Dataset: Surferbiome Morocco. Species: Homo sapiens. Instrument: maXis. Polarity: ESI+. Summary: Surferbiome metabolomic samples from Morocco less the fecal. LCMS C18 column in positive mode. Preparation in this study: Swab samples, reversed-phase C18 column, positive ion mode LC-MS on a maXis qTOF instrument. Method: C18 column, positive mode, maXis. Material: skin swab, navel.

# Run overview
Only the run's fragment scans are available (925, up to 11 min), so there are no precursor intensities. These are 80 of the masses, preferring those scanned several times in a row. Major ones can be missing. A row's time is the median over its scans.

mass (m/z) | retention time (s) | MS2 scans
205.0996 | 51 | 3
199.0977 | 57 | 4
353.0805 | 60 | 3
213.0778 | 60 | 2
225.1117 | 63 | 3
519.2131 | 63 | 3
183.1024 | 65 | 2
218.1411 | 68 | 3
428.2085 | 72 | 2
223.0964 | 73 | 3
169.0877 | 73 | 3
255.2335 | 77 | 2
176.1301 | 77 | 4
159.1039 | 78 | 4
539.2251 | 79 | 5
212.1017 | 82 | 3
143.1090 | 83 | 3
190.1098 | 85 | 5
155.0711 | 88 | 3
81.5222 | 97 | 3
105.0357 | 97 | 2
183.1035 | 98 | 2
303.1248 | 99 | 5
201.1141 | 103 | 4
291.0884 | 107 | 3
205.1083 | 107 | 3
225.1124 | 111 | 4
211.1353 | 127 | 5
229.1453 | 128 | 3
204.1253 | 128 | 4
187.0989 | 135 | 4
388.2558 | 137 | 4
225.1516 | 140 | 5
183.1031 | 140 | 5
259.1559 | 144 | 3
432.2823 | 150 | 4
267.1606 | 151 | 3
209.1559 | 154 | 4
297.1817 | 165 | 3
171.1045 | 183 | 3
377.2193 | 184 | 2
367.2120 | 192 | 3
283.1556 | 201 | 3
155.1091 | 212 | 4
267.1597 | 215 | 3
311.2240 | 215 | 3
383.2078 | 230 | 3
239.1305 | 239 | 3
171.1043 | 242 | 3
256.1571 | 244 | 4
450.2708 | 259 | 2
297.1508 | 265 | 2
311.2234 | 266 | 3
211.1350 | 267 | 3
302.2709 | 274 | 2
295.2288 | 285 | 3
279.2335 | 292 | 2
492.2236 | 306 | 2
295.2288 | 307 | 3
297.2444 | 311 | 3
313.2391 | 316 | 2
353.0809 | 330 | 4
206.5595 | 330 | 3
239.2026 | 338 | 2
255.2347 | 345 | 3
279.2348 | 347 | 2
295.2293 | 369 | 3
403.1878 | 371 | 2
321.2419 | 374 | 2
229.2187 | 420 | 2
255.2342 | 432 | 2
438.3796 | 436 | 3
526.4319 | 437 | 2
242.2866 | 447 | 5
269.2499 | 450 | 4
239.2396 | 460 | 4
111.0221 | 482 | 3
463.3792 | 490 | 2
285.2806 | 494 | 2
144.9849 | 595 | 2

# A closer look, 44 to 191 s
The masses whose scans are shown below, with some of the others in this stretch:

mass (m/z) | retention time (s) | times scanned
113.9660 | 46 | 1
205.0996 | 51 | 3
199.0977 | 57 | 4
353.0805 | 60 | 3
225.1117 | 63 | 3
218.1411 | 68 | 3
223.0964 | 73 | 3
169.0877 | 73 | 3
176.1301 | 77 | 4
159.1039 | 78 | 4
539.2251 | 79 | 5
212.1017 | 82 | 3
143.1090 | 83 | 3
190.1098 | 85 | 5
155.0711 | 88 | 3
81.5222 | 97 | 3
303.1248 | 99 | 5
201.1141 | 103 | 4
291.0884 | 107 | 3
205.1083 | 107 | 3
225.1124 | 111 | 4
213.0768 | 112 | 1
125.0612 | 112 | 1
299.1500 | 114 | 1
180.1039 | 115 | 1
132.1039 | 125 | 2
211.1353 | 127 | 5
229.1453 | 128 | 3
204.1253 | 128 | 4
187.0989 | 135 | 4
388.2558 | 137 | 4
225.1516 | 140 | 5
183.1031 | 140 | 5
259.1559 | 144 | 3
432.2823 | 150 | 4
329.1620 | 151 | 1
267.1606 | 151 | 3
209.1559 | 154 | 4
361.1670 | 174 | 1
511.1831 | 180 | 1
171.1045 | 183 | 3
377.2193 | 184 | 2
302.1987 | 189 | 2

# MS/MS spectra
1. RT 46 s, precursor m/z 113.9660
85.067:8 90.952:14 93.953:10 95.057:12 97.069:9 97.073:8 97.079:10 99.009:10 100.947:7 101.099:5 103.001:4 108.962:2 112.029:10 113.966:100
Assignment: No confident formula. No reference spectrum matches.

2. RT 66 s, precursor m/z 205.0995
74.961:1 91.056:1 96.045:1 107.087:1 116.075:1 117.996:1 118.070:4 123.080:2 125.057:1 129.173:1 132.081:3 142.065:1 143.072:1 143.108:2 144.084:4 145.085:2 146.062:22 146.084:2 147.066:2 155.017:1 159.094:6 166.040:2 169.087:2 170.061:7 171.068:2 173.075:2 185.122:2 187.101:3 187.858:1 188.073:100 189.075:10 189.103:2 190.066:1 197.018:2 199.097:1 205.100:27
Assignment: Ion formula C11H13N2O2+; adduct and structure open. Likely class: Indoles and derivatives.
Peaks:
  205.100 = precursor
  188.073 = C11H10NO2+ (loss of NH3)
  170.061 = C11H8NO+ (loss of H2O + NH3)
  159.094 = C10H11N2+ (loss of CH2O2)
  146.062 = C9H8NO+ (loss of C2H5NO)

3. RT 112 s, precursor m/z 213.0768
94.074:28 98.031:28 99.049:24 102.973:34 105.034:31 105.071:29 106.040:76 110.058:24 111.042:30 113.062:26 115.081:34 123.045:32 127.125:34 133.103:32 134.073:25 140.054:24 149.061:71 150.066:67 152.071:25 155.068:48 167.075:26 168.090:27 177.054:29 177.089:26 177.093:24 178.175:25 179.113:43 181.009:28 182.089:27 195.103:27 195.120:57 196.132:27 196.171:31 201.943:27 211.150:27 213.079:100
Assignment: Ion formula probably C10H13O5+. Some main peaks are unassigned, so the spectrum may be mixed.

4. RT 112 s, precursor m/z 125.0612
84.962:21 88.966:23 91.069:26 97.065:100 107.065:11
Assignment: Precursor loses CO to 97.065. Ranked ion formulas (unconfirmed): C7H9O2+ 0.12. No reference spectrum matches.

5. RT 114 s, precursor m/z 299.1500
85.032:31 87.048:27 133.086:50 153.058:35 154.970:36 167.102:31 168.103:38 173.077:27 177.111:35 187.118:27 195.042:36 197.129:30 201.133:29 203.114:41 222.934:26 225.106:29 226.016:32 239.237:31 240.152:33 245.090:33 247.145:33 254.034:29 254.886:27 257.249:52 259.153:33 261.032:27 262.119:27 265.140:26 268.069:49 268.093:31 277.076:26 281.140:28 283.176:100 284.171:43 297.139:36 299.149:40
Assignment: Ion formula probably C15H23O6+. This spectrum alone may not be enough to confirm it. Some main peaks are unassigned, so the spectrum may be mixed.

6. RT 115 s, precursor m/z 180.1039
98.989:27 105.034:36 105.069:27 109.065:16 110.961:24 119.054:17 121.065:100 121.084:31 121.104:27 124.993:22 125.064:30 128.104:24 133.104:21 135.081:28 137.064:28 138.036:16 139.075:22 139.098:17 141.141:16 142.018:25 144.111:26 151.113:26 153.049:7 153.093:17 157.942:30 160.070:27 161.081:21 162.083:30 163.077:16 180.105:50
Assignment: Ion formula probably C10H14NO2+.

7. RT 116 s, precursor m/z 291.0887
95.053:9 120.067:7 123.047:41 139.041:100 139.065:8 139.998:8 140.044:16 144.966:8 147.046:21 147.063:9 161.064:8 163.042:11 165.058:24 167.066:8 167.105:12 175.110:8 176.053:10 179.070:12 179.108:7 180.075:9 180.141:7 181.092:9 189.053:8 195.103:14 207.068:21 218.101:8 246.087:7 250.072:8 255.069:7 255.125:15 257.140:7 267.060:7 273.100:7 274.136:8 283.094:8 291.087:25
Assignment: Ion formula C15H15O6+; adduct and structure open. Likely class: Flavonoids.
Peaks:
  291.087 = precursor
  255.069 = C15H11O4+ (loss of 2 H2O)
  207.068 = C11H11O4+ (loss of C4H4O2)
  179.070 = C10H11O3+
  165.058 = C9H9O3+
  163.042 = C9H7O3+
  147.046 = C9H7O2+
  139.041 = C7H7O3+
  123.047 = C7H7O2+
Chance of each structure for C15H14O6 [M+H]+:
  epicatechin, Oc1cc(O)c2c(c1)OC(c1ccc(O)c(O)c1)C(O)C2 (0.24)
  3`,4,4`,5,7-Pentahydroxyflavan, Oc1cc(O)c2c(c1)OC(c1ccc(O)c(O)c1)CC2O (0.06)
  2-(2,3-dihydroxyphenyl)-3,4-dihydro-2H-chromene-3,5,7-triol, Oc1cc(O)c2c(c1)OC(c1cccc(O)c1O)C(O)C2 (0.05)
  something else (0.65)

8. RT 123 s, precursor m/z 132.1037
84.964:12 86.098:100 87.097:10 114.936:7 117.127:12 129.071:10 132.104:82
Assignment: Likely formula C6H13NO2 ([M+H]+, ion C6H14NO2+). Likely class: Carboxylic acids and derivatives.
Peaks:
  132.104 = precursor
  86.098 = C5H12N+ (loss of CH2O2)
Chance of each structure for C6H13NO2 [M+H]+:
  Leucine, CC(C)CC(N)C(=O)O (0.30)
  Isoleucine, CCC(C)C(N)C(=O)O (0.06)
  something else (0.64)

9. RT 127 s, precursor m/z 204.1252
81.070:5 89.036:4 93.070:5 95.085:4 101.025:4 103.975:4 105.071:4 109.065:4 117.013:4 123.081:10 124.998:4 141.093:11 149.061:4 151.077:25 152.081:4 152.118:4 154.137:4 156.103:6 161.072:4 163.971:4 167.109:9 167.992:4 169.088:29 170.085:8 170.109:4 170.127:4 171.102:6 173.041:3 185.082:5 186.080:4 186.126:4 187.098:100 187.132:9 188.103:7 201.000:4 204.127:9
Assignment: Ion formula C9H18NO4+; adduct and structure open.
Peaks:
  204.127 = precursor
  187.098 = C9H15O4+ (loss of NH3)
  169.088 = C9H13O3+ (loss of H2O + NH3)
  156.103 = C8H14NO2+ (loss of CH4O2)
  151.077 = C9H11O2+ (loss of 2 H2O + NH3)
  141.093 = C8H13O2+ (loss of CH5NO2)
  123.081 = C8H11O+
  109.065 = C7H9O+
  105.071 = C8H9+
  101.025 = C4H5O3+
  95.085 = C7H11+
  93.070 = C7H9+
  81.070 = C6H9+

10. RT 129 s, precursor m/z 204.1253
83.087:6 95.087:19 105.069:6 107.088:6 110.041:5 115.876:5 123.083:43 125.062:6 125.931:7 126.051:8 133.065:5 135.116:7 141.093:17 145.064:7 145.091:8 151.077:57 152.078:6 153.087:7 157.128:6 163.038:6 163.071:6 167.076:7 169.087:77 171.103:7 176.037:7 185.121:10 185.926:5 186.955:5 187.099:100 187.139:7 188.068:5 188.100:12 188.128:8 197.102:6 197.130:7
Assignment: Likely formula C9H14O4 ([M+NH4]+, ion C9H18NO4+).
Peaks:
  187.099 = C9H15O4+ (loss of NH3)
  169.087 = C9H13O3+ (loss of H2O + NH3)
  151.077 = C9H11O2+ (loss of 2 H2O + NH3)
  141.093 = C8H13O2+ (loss of CH5NO2)
  133.065 = C9H9O+
  125.062 = C7H9O2+
  107.088 = C8H11+
  95.087 = C7H11+
  83.087 = C6H11+

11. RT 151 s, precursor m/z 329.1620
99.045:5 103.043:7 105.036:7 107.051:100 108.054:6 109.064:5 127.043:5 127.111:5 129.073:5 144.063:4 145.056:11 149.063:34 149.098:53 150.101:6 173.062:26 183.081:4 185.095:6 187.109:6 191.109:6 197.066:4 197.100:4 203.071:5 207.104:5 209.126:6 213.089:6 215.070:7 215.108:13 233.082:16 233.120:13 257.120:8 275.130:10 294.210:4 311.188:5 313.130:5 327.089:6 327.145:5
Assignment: Likely formula C16H24O7 ([M+H]+, ion C16H25O7+).
Peaks:
  313.130 = C15H21O7+ (loss of CH4)
  275.130 = C16H19O4+ (loss of 3 H2O)
  257.120 = C16H17O3+
  233.120 = C14H17O3+
  233.082 = C13H13O4+
  215.108 = C14H15O2+
  207.104 = C12H15O3+
  197.066 = C6H13O7+
  191.109 = C12H15O2+
  183.081 = C13H11O+
  173.062 = C11H9O2+
  149.098 = C10H13O+
  149.063 = C9H9O2+
  127.111 = C8H15O+
  109.064 = C7H9O+
  107.051 = C7H7O+
  105.036 = C7H5O+
  99.045 = C5H7O2+
Chance of each structure for C16H24O7 [M+H]+:
  Rhododendrin, CC(CCc1ccc(O)cc1)OC1OC(CO)C(O)C(O)C1O (0.47)
  CC(O)CCc1ccc(OC2OC(CO)C(O)C(O)C2O)cc1 (0.10)
  something else (0.43)

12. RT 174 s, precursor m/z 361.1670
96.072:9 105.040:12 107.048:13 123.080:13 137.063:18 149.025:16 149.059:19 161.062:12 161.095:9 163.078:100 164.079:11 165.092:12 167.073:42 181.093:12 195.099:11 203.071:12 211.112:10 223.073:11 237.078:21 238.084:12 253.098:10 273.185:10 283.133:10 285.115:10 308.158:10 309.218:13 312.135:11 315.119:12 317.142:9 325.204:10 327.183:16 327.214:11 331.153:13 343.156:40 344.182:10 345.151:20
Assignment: Ion formula C20H25O6+; adduct and structure open.
Peaks:
  343.156 = C20H23O5+ (loss of H2O)
  317.142 = C18H21O5+ (loss of C2H4O)
  285.115 = C17H17O4+ (loss of C3H8O2)
  283.133 = C18H19O3+ (loss of C2H6O3)
  273.185 = C18H25O2+ (loss of C2O4)
  237.078 = C12H13O5+
  211.112 = C15H15O+
  203.071 = C12H11O3+
  167.073 = C9H11O3+
  165.092 = C10H13O2+
  163.078 = C10H11O2+
  161.062 = C10H9O2+
  149.025 = C8H5O3+
  107.048 = C7H7O+

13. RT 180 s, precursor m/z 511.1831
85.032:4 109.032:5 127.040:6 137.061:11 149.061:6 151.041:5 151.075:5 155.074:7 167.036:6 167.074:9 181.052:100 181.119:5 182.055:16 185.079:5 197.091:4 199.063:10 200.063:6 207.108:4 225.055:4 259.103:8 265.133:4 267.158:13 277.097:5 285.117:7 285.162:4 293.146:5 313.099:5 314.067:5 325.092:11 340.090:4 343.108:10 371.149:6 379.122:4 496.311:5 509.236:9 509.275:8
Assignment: Ion formula probably C24H31O12+.
Peaks:
  379.122 = C22H19O6+
  371.149 = C21H23O6+
  343.108 = C15H19O9+
  325.092 = C15H17O8+
  285.117 = C17H17O4+
  259.103 = C8H19O9+
  199.063 = C9H11O5+
  181.052 = C9H9O4+
  167.036 = C8H7O4+
  151.075 = C9H11O2+
  151.041 = C8H7O3+
  149.061 = C9H9O2+
  137.061 = C8H9O2+
  127.040 = C6H7O3+

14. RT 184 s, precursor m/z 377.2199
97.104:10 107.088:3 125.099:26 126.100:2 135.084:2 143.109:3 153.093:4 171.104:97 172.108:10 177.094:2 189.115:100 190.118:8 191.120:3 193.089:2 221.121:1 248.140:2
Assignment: Ion formula C18H33O8+; adduct and structure open.
Peaks:
  189.115 = C9H17O4+
  171.104 = C9H15O3+
  125.099 = C8H13O+
  97.104 = C7H13+

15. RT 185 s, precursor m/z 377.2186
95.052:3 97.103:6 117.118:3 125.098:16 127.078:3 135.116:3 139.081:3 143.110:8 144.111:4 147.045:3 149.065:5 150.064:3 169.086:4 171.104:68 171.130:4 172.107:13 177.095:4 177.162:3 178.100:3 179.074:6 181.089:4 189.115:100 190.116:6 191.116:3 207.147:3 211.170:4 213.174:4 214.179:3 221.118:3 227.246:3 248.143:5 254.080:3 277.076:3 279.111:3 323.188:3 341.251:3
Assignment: Ion formula C18H33O8+; adduct and structure open.
Peaks:
  211.170 = C13H23O2+
  189.115 = C9H17O4+
  171.104 = C9H15O3+
  143.110 = C8H15O2+
  125.098 = C8H13O+
  97.103 = C7H13+

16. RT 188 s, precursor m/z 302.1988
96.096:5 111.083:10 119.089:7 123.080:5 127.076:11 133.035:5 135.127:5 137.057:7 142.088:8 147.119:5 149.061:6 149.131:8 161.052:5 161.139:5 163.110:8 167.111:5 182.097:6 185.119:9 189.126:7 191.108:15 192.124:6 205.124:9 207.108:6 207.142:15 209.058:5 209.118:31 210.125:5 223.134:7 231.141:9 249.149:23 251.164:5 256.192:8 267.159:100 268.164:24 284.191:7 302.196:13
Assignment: Likely formula C15H24O5 ([M+NH4]+, ion C15H28NO5+).
Peaks:
  302.196 = precursor
  284.191 = C15H26NO4+ (loss of H2O)
  267.159 = C15H23O4+ (loss of H2O + NH3)
  256.192 = C14H26NO3+ (loss of CH2O2)
  249.149 = C15H21O3+ (loss of 2 H2O + NH3)
  231.141 = C15H19O2+
  223.134 = C13H19O3+
  209.118 = C12H17O3+
  207.142 = C13H19O2+
  205.124 = C13H17O2+
  192.124 = C8H18NO4+
  191.108 = C12H15O2+
  185.119 = C10H17O3+
  149.061 = C9H9O2+
  147.119 = C11H15+
  127.076 = C7H11O2+
  123.080 = C8H11O+
  111.083 = C7H11O+

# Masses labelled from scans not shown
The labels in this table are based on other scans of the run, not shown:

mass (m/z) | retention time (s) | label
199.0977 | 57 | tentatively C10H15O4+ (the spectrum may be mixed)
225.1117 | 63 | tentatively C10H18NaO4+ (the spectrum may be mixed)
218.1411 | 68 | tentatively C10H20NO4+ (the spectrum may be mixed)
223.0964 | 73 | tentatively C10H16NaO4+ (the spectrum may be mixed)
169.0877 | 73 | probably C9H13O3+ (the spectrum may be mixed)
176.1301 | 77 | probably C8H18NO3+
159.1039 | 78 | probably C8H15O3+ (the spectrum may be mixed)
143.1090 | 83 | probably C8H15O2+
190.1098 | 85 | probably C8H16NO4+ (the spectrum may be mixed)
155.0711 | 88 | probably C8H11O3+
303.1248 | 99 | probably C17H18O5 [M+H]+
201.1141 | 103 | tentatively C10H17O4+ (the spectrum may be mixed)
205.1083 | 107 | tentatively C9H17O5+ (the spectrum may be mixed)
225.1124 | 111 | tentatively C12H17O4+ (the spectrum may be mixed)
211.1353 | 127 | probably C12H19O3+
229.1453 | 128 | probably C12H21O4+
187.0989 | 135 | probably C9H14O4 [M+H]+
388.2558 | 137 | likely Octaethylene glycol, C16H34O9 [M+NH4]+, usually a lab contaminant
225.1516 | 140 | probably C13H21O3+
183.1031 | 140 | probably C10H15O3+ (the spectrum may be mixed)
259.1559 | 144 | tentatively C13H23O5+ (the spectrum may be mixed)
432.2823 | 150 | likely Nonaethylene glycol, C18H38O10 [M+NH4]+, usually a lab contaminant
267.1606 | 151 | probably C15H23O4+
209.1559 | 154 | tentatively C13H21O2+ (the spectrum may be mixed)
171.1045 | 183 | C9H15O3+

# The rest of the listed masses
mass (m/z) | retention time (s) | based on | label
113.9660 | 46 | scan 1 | unknown
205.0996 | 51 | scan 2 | C11H13N2O2+
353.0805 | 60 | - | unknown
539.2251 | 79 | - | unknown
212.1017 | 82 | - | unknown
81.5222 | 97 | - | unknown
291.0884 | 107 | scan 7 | C15H15O6+
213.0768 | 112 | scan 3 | tentatively C10H13O5+ (the spectrum may be mixed)
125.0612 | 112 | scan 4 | unknown
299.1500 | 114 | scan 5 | tentatively C15H23O6+ (the spectrum may be mixed)
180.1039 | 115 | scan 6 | tentatively C10H14NO2+
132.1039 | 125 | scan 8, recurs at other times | probably C6H13NO2 [M+H]+ (perhaps background, or a peak's tail)
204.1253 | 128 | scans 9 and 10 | probably C9H14O4 [M+NH4]+
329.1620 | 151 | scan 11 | probably C16H24O7 [M+H]+
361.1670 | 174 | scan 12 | C20H25O6+
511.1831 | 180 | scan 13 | tentatively C24H31O12+
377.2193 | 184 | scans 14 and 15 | C18H33O8+
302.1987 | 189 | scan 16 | probably C15H24O5 [M+NH4]+